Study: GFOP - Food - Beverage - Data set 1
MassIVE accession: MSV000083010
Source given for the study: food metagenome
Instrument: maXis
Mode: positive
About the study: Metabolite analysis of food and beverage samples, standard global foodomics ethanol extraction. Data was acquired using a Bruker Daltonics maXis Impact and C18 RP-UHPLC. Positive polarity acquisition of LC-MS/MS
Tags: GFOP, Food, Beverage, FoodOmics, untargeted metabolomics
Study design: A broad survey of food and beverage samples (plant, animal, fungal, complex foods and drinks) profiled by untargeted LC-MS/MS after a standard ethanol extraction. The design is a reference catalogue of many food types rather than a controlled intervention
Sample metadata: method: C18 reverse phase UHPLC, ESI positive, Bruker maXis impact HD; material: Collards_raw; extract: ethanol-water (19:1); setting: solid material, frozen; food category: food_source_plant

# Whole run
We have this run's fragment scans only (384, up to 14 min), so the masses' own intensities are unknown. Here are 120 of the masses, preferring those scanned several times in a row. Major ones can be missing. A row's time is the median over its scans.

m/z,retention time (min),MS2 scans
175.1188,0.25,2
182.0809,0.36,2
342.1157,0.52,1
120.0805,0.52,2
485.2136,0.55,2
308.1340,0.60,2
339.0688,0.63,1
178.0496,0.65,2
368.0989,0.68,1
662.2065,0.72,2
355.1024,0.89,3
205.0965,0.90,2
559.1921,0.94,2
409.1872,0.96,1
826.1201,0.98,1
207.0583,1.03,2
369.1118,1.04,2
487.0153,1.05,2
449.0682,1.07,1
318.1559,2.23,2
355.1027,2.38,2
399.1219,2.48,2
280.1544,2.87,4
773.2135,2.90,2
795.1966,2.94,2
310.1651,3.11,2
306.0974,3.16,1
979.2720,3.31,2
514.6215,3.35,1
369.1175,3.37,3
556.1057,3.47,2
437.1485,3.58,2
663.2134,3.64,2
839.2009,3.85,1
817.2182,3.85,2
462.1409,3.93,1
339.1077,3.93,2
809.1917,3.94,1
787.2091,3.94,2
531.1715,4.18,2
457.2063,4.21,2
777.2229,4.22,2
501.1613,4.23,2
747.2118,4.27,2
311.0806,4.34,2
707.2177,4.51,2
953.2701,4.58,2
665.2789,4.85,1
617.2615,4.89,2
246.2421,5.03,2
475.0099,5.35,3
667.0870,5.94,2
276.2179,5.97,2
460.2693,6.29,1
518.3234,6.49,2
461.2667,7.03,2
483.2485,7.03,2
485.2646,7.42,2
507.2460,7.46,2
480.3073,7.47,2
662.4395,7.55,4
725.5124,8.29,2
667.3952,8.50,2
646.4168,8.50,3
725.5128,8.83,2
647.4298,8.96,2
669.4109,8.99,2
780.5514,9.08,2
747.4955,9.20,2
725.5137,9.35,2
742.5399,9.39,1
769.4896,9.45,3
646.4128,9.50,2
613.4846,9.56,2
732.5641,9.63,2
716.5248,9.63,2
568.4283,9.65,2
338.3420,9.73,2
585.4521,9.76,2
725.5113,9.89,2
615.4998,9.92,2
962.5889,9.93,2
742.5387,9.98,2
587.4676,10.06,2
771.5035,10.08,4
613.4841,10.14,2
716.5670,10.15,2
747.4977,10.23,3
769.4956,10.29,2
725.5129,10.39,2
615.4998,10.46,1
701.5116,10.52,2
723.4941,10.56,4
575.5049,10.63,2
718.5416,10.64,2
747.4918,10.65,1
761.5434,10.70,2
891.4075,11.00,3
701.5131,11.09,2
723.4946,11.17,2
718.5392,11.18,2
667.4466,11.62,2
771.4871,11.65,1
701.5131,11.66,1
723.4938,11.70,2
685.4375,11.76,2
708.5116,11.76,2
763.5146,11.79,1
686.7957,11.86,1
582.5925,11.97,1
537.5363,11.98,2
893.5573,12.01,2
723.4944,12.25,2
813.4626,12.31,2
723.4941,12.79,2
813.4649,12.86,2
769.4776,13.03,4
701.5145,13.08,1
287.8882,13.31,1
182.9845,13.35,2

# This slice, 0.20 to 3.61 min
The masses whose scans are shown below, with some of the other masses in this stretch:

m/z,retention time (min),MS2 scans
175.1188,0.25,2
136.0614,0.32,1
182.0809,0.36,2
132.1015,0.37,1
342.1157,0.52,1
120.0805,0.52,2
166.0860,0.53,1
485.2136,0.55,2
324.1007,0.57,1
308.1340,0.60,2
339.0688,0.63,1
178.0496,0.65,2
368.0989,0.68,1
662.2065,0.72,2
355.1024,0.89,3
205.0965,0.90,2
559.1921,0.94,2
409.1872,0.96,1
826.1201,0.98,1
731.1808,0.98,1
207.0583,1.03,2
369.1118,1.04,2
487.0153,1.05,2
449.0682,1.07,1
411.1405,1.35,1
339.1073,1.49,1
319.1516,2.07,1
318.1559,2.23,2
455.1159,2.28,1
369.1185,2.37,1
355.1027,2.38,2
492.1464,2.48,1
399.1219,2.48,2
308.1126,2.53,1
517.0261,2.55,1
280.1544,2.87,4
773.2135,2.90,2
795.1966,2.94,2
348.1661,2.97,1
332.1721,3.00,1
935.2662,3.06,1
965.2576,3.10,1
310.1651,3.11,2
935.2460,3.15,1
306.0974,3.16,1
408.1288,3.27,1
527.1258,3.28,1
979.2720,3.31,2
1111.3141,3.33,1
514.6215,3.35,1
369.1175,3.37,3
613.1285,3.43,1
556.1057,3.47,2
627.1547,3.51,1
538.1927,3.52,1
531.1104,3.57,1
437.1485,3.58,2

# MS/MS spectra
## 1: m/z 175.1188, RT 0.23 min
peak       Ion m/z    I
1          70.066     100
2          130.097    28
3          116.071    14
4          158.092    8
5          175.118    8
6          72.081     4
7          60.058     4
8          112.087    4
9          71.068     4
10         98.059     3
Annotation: C6H14N4O2, seen as [M+H]+. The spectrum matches Arginine, C(CCC(N)C(=O)O)N=C(N)N (MSI level 2).
Peak assignments: 72.081 C4H10N+; 112.087 C5H10N3+; 116.071 C5H10NO2+; 130.097 C5H12N3O+; 158.092 C6H12N3O2+; 175.118 precursor

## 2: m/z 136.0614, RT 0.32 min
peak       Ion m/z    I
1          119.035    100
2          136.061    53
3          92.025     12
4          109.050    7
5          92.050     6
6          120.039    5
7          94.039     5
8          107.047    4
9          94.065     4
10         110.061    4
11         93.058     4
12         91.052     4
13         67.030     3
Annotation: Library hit: Adenine; C5H5N5; [M+H]+; Nc1ncnc2[nH]cnc12.
Peak assignments: 92.025 C4H2N3+; 94.039 C4H4N3+; 109.050 C4H5N4+; 119.035 C5H3N4+; 136.061 precursor

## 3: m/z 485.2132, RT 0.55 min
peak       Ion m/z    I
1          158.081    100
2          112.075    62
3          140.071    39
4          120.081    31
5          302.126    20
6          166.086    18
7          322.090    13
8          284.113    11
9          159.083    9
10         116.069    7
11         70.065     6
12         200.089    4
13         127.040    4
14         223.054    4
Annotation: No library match. No formula scored well. Fragments with one fitting formula: 158.081 C7H12NO3+, 140.071 C7H10NO2+, 120.081 C8H10N+, 70.065 C4H8N+.

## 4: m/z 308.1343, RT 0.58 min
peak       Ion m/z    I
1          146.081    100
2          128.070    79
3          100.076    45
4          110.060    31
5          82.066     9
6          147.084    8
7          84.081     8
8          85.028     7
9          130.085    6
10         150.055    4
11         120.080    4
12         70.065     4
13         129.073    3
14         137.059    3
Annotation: C12H22NO8+; most likely C12H21NO8 as [M+H]+. No structure assigned.
Peak assignments: 82.066 C5H8N+; 84.081 C5H10N+; 85.028 C4H5O2+; 100.076 C5H10NO+; 110.060 C6H8NO+; 128.070 C6H10NO2+; 146.081 C6H12NO3+; 150.055 C8H8NO2+

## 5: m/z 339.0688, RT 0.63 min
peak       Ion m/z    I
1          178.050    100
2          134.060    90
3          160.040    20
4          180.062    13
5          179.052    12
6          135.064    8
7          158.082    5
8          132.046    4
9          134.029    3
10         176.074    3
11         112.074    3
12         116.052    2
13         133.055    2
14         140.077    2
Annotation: Best ion formula, uncertain: C13H16NaO9+. A better scan would help confirm this. Some main peaks are unassigned, so the spectrum may be mixed.

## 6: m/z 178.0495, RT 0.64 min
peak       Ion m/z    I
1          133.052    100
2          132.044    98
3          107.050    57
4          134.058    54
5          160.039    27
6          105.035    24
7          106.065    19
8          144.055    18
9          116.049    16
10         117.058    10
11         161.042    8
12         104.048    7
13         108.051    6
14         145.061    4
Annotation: C9H8NO3+; most likely C9H7NO3 as [M+H]+. No structure assigned.
Peak assignments: 106.065 C7H8N+; 107.050 C7H7O+; 116.049 C8H6N+; 132.044 C8H6NO+; 133.052 C8H7NO+•; 160.039 C9H6NO2+

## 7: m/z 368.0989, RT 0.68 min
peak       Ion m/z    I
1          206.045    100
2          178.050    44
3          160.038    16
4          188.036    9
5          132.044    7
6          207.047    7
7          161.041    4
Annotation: C16H18NO9+; most likely C16H17NO9 as [M+H]+. No structure assigned.
Peak assignments: 132.044 C8H6NO+; 178.050 C9H8NO3+; 206.045 C10H8NO4+
Possible structures for C16H17NO9 [M+H]+ (probability): Xanthurenate-8-O-glucoside, O=C(O)c1cc(O)c2cccc(OC3OC(CO)C(O)C(O)C3O)c2n1: 0.16; not listed: 0.84

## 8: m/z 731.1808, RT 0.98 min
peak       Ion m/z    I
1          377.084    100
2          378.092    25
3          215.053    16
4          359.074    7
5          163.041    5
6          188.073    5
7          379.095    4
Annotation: Ion formula C32H36NaO18+; adduct and structure open.
Peak assignments: 215.053 C7H12NaO6+

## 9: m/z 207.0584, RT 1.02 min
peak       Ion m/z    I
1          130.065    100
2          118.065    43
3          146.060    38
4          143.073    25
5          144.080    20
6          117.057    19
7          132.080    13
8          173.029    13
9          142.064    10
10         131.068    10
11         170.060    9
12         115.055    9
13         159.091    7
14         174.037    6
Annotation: Ion formula C10H11N2OS+; adduct and structure open.
Peak assignments: 115.055 C9H7+; 117.057 C8H7N+•; 118.065 C8H8N+; 130.065 C9H8N+; 132.080 C9H10N+; 143.073 C10H9N+•; 144.080 C10H10N+; 146.060 C9H8NO+; 159.091 C10H11N2+; 173.029 C10H7NS+•

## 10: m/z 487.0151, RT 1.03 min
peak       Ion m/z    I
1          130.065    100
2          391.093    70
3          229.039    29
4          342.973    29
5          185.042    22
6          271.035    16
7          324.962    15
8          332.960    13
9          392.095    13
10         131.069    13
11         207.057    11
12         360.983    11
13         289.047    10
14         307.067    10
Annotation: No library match. No formula scored well. Losses from the precursor: C6H10O5 to 324.962. Fragments with one fitting formula: 130.065 C9H8N+.

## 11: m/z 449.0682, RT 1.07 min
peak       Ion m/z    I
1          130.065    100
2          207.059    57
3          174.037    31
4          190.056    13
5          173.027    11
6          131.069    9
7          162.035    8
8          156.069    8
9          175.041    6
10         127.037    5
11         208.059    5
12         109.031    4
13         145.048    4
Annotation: Putatively Indolylmethyl glucosinolate (C16H20N2O9S2, [M+H]+): O=S(=O)(O)ON=C(Cc1c[nH]c2ccccc12)SC1OC(CO)C(O)C(O)C1O.
Peak assignments: 109.031 C3H9O2S+; 130.065 C9H8N+ indolylmethyl (quinolinium); 173.027 C7H9O3S+; 174.037 C10H8NS+; 190.056 C10H10N2S+•; 207.059 C10H11N2OS+

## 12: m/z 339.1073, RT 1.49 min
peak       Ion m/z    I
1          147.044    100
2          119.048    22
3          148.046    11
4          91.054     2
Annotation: Tentatively 4-P-Coumaroylquinic acid, O=C(C=Cc1ccc(O)cc1)OC1C(O)CC(O)(C(=O)O)CC1O or a related isomer (C16H18O8, [M+H]+).
Peak assignments: 119.048 C8H7O+; 147.044 C9H7O2+

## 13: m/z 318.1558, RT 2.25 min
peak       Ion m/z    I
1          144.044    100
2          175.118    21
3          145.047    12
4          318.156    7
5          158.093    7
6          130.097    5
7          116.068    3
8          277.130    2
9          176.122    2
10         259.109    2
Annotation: Tentatively N-(1H-indolyl-3-carbonyl)-arginine (2), N=C(N)NCCCC(NC(=O)c1c[nH]c2ccccc12)C(=O)O (C15H19N5O3, [M+H]+).
Peak assignments: 130.097 C5H12N3O+; 144.044 C9H6NO+; 158.093 C6H12N3O2+; 175.118 C6H15N4O2+; 318.156 precursor
Possible structures for C15H19N5O3 [M+H]+ (probability): N-(1H-indolyl-3-carbonyl)-arginine (2), N=C(N)NCCCC(NC(=O)c1c[nH]c2ccccc12)C(=O)O: 0.55; not listed: 0.45

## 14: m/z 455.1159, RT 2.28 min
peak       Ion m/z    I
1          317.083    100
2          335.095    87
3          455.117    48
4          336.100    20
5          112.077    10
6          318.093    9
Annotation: C18H24NaO12+; most likely C18H24O12 as [M+Na]+. No structure assigned.
Peak assignments: 317.083 C11H18NaO9+; 455.117 precursor

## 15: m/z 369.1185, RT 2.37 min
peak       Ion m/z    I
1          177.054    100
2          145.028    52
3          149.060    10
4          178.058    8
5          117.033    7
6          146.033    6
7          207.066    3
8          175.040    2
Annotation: [M+H]+, C17H20O9, O=C(O)C1(O)CC(O)C(OC(=O)C=Cc2ccc(O)c(OC)c2)C(O)C1, 4-Feruloylquinic acid [level 2] Alternative with the same formula: 3-O-Feruloylquinic acid (COc1cc(C=CC(=O)OC2CC(O)(C(=O)O)CC(O)C2O)ccc1O).
Peak assignments: 117.033 C8H5O+; 145.028 C9H5O2+; 149.060 C9H9O2+; 177.054 C10H9O3+

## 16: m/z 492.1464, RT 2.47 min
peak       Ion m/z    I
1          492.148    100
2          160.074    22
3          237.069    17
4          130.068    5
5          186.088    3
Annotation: Best ion formula, uncertain: C21H27NNaO11+. Another ion of the same compound would help confirm this.
Peak assignments: 160.074 C8H11NNaO+; 186.088 C10H13NNaO+; 492.148 precursor

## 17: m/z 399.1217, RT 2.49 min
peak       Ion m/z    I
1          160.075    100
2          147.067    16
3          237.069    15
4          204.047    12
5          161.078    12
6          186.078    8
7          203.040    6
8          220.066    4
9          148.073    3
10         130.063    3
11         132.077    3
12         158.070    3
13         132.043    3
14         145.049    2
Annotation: C17H23N2O7S+; most likely C17H22N2O7S as [M+H]+. No structure assigned.
Peak assignments: 147.067 C9H9NO+•; 160.075 C10H10NO+; 204.047 C11H10NOS+; 237.069 C11H13N2O2S+
Possible structures for C17H22N2O7S [M+H]+ (probability): COc1cccc2[nH]cc(CC(=NO)SC3OC(CO)C(O)C(O)C3O)c12: 0.49; not listed: 0.51

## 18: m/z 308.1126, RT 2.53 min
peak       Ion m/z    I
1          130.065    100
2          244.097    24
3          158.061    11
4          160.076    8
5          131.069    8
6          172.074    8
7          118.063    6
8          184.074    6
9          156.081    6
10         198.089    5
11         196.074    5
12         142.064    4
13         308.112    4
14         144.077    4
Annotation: C15H18NO6+; most likely C15H17NO6 as [M+H]+. No structure assigned.
Peak assignments: 130.065 C9H8N+; 142.064 C10H8N+; 156.081 C11H10N+; 160.076 C10H10NO+; 244.097 C14H14NO3+; 308.112 precursor

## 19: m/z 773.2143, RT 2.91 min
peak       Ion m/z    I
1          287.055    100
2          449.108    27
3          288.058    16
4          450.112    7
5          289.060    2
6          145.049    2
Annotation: Ion formula C33H41O21+; adduct and structure open.
Peak assignments: 287.055 C15H11O6+; 449.108 C21H21O11+

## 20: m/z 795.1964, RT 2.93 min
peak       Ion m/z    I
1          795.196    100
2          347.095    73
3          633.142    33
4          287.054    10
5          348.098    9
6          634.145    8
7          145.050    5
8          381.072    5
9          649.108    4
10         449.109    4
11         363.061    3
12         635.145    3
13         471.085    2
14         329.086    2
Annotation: C33H40NaO21+; most likely C33H40O21 as [M+Na]+. No structure assigned. Class: Flavonoids.
Peak assignments: 287.054 C15H11O6+; 633.142 C27H30NaO16+; 795.196 precursor
Possible structures for C33H40O21 [M+Na]+ (probability): Kaempferol 3-sophoroside-7-glucoside, O=c1c(OC2OC(CO)C(O)C(O)C2OC2OC(CO)C(O)C(O)C2O)c(-c2ccc(O)cc2)oc2cc(OC3OC(CO)C(O)C(O)C3O)cc(O)c12: 0.07; O=c1c(OC2OC(CO)C(O)C(O)C2O)c(-c2ccc(O)cc2)oc2cc(OC3OC(CO)C(O)C(O)C3OC3OC(CO)C(O)C(O)C3O)cc(O)c12: 0.05; not listed: 0.88

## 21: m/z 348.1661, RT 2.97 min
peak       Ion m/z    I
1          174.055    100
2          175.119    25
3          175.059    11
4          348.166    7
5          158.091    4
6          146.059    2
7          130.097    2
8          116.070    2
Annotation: C16H22N5O4+; most likely C16H21N5O4 as [M+H]+. No structure assigned.
Peak assignments: 174.055 C10H8NO2+; 175.119 C6H15N4O2+; 348.166 precursor

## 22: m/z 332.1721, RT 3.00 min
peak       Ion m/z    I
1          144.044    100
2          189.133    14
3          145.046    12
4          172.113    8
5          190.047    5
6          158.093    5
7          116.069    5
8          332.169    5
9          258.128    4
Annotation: C16H22N5O3+; most likely C16H21N5O3 as [M+H]+. No structure assigned.
Peak assignments: 144.044 C9H6NO+; 158.093 C6H12N3O2+; 189.133 C7H17N4O2+; 332.169 precursor
Possible structures for C16H21N5O3 [M+H]+ (probability): CN(CCCC(NC(=O)c1c[nH]c2ccccc12)C(=O)O)C(=N)N (in silico): 0.07; CN=C(N)NCCCC(NC(=O)c1c[nH]c2ccccc12)C(=O)O (in silico): 0.03; not listed: 0.90

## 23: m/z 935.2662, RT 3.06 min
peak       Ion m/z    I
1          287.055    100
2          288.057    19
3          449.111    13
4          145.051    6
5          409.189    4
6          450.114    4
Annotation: Tentatively O=c1c(OC2OC(CO)C(O)C(O)C2OC2OC(CO)C(O)C(O)C2OC2OC(CO)C(O)C(O)C2O)c(-c2ccc(O)cc2)oc2cc(OC3OC(CO)C(O)C(O)C3O)cc(O)c12 or a related isomer (C39H50O26, [M+H]+).
Peak assignments: 287.055 C15H11O6+; 449.111 C14H25O16+

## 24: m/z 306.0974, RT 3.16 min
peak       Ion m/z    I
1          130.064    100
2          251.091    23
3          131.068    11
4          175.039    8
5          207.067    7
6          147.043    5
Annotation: Best ion formula, uncertain: C15H16NO6+.
Peak assignments: 130.064 C9H8N+; 147.043 C9H7O2+; 175.039 C10H7O3+; 251.091 C13H15O5+
Possible structures for C15H15NO6 [M+H]+ (probability): O=C1OC2C(O)COC2(O)C1(O)Cc1c[nH]c2ccccc12: 0.32; not listed: 0.68

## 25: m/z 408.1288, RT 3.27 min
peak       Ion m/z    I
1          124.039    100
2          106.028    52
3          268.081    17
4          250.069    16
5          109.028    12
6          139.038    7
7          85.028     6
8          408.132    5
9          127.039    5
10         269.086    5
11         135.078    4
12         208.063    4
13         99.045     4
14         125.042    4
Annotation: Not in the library, but it fragments like Poliothrysoside (O=C(OCC1OC(Oc2ccc(O)cc2CO)C(O)C(O)C1O)c1ccccc1) offset by +0.9952 = +N -CH. 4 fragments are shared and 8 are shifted. That gives C19H21NO9 ([M+H]+). The link is tentative.
Peak assignments: 85.028 C4H5O2+; 106.028 C6H4NO+; 109.028 C6H5O2+; 124.039 C6H6NO2+; 127.039 C6H7O3+; 250.069 C12H12NO5+; 268.081 C12H14NO6+; 408.132 precursor

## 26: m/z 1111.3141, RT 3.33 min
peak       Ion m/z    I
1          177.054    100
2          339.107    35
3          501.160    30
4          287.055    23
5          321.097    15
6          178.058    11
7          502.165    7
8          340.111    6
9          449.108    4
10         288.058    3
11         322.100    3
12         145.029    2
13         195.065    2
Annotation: COc1cc(C=CC(=O)OC2C(OC3C(Oc4c(-c5ccc(O)cc5)oc5cc(OC6OC(CO)C(OC7OC(CO)C(O)C(O)C7O)C(O)C6O)cc(O)c5c4=O)OC(CO)C(O)C3O)OC(CO)C(O)C2O)ccc1O or a close isomer (C49H58O29, [M+H]+). Class: Flavonoids.
Peak assignments: 177.054 C10H9O3+; 287.055 C15H11O6+; 321.097 C16H17O7+; 339.107 C16H19O8+; 449.108 C21H21O11+

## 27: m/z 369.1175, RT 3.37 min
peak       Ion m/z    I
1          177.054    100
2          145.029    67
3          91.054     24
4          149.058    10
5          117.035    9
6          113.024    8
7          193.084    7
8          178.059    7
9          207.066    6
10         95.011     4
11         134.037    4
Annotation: Ion formula C17H21O9+; adduct and structure open.
Peak assignments: 91.054 C7H7+; 113.024 C5H5O3+; 145.029 C9H5O2+; 177.054 C10H9O3+

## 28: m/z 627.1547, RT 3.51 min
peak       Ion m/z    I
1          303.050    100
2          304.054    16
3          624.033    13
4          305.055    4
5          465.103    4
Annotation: Ion formula C27H31O17+; adduct and structure open. Class: Flavonoids.
Peak assignments: 303.050 C15H11O7+
Possible structures (probability): Delphinidin 3,5-diglucoside, OCC1OC(Oc2cc3c(OC4OC(CO)C(O)C(O)C4O)cc(O)cc3[o+]c2-c2cc(O)c(O)c(O)c2)C(O)C(O)C1O as [M]+: 0.18; q-Gal-glu, O=c1c(OC2OC(CO)C(O)C(O)C2O)c(-c2ccc(O)c(O)c2)oc2cc(OC3OC(CO)C(O)C(O)C3O)cc(O)c12 as [M+H]+: 0.08; not listed: 0.74

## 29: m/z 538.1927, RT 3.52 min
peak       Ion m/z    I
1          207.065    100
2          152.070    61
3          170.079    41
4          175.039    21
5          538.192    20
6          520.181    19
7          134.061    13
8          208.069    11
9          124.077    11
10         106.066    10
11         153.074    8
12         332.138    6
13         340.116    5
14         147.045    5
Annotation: C25H32NO12+; most likely C25H31NO12 as [M+H]+. No structure assigned.
Peak assignments: 106.066 C7H8N+; 134.061 C8H8NO+; 152.070 C8H10NO2+; 175.039 C10H7O3+; 207.065 C11H11O4+; 340.116 C19H18NO5+; 520.181 C25H30NO11+; 538.192 precursor
Possible structures for C25H31NO12 [M+H]+ (probability): COc1cc(C=CC(=O)OCC2OC(OCc3cnc(C)c(O)c3CO)C(O)C(O)C2O)cc(OC)c1O (in silico): 0.19; not listed: 0.81

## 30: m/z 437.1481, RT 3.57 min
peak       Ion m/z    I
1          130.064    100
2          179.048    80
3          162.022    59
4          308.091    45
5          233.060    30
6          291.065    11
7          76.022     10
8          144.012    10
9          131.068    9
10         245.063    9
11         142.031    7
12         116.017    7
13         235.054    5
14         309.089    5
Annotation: Level 2: C19H24N4O6S | [M+H]+ | N(C(=O)CCC(NCc1c[nH]c2ccccc12)C(=O)O)C(CS)C(=O)NCC(=O)O.
Peak assignments: 76.022 C2H6NS+; 142.031 C6H8NOS+; 144.012 C5H6NO2S+; 162.022 C5H8NO3S+; 245.063 C14H13O2S+

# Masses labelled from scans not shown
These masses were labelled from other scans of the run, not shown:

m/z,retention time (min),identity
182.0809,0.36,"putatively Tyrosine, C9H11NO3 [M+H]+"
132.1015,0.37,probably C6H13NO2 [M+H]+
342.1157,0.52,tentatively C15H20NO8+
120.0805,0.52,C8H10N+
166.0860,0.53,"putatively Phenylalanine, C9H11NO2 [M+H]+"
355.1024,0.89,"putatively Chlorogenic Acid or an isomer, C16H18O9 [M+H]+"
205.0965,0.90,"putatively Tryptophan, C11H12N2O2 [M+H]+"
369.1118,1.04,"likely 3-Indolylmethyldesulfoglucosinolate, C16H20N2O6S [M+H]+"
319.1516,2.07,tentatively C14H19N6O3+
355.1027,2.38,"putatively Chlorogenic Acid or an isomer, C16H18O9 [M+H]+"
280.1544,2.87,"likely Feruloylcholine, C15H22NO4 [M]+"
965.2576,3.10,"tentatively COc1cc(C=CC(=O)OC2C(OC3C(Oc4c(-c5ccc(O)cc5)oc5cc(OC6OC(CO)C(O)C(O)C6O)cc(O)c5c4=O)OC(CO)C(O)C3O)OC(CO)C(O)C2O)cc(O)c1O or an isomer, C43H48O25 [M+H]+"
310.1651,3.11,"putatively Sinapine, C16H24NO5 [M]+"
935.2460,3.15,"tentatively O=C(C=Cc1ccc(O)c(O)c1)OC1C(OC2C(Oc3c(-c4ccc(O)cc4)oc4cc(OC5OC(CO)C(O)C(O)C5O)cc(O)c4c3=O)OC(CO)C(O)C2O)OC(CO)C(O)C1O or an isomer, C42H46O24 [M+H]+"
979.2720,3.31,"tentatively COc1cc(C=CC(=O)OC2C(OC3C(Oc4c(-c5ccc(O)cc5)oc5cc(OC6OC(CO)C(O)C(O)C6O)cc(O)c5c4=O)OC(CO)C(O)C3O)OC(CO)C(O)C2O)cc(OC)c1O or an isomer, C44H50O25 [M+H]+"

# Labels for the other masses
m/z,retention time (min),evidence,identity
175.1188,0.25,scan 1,"putatively Arginine, C6H14N4O2 [M+H]+"
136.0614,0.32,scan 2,"putatively Adenine, C5H5N5 [M+H]+"
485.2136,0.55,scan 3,not assigned
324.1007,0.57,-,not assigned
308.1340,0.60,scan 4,probably C12H21NO8 [M+H]+
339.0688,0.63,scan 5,tentatively C13H16NaO9+ (the spectrum may be mixed)
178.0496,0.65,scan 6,probably C9H7NO3 [M+H]+
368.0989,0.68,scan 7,probably C16H17NO9 [M+H]+
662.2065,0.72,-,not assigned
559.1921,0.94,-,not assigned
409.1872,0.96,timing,probably [2M+H]+ of the molecule that gives 205.0965 (putatively Tryptophan)
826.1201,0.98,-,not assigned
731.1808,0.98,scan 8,C32H36NaO18+
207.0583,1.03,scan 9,C10H11N2OS+
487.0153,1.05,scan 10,not assigned
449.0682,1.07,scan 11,"putatively Indolylmethyl glucosinolate, C16H20N2O9S2 [M+H]+"
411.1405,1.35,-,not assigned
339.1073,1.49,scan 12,"tentatively 4-P-Coumaroylquinic acid or an isomer, C16H18O8 [M+H]+"
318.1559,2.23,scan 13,"tentatively N-(1H-indolyl-3-carbonyl)-arginine (2), C15H19N5O3 [M+H]+"
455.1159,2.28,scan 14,probably C18H24O12 [M+Na]+
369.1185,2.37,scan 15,"putatively 4-Feruloylquinic acid or an isomer, C17H20O9 [M+H]+"
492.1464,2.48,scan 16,tentatively C21H27NNaO11+
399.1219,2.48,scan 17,probably C17H22N2O7S [M+H]+
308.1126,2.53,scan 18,probably C15H17NO6 [M+H]+
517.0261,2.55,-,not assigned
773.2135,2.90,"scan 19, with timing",probably [M+H]+ of the molecule that gives 795.1966 (C33H40O21)
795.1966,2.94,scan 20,probably C33H40O21 [M+Na]+
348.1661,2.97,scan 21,probably C16H21N5O4 [M+H]+
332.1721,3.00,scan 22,probably C16H21N5O3 [M+H]+
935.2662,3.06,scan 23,"tentatively O=c1c(OC2OC(CO)C(O)C(O)C2OC2OC(CO)C(O)C(O)C2OC2OC(CO)C(O)C(O)C2O)c(-c2ccc(O)cc2)oc2cc(OC3OC(CO)C(O)C(O)C3O)cc(O)c12 or an isomer, C39H50O26 [M+H]+"
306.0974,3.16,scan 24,tentatively C15H16NO6+
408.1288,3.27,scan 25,probably C19H21NO9 [M+H]+
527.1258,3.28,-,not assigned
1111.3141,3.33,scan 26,"COc1cc(C=CC(=O)OC2C(OC3C(Oc4c(-c5ccc(O)cc5)oc5cc(OC6OC(CO)C(OC7OC(CO)C(O)C(O)C7O)C(O)C6O)cc(O)c5c4=O)OC(CO)C(O)C3O)OC(CO)C(O)C2O)ccc1O or an isomer, C49H58O29 [M+H]+"
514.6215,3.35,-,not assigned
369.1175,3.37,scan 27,C17H21O9+
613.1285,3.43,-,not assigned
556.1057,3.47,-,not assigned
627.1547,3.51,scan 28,C27H31O17+
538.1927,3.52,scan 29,probably C25H31NO12 [M+H]+
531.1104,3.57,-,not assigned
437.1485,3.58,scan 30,"putatively O=C(O)CNC(=O)C(CS)NC(=O)CCC(NCc1c[nH]c2ccccc12)C(=O)O, C19H24N4O6S [M+H]+"

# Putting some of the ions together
- At 0.90 min, 2 masses probably come from one molecule, putatively Tryptophan (C11H12N2O2): 205.0965 [M+H]+ and 409.1872 [2M+H]+.
- At 2.94 min, 2 masses probably come from one molecule, C33H40O21: 795.1966 [M+Na]+ and 773.2135 [M+H]+.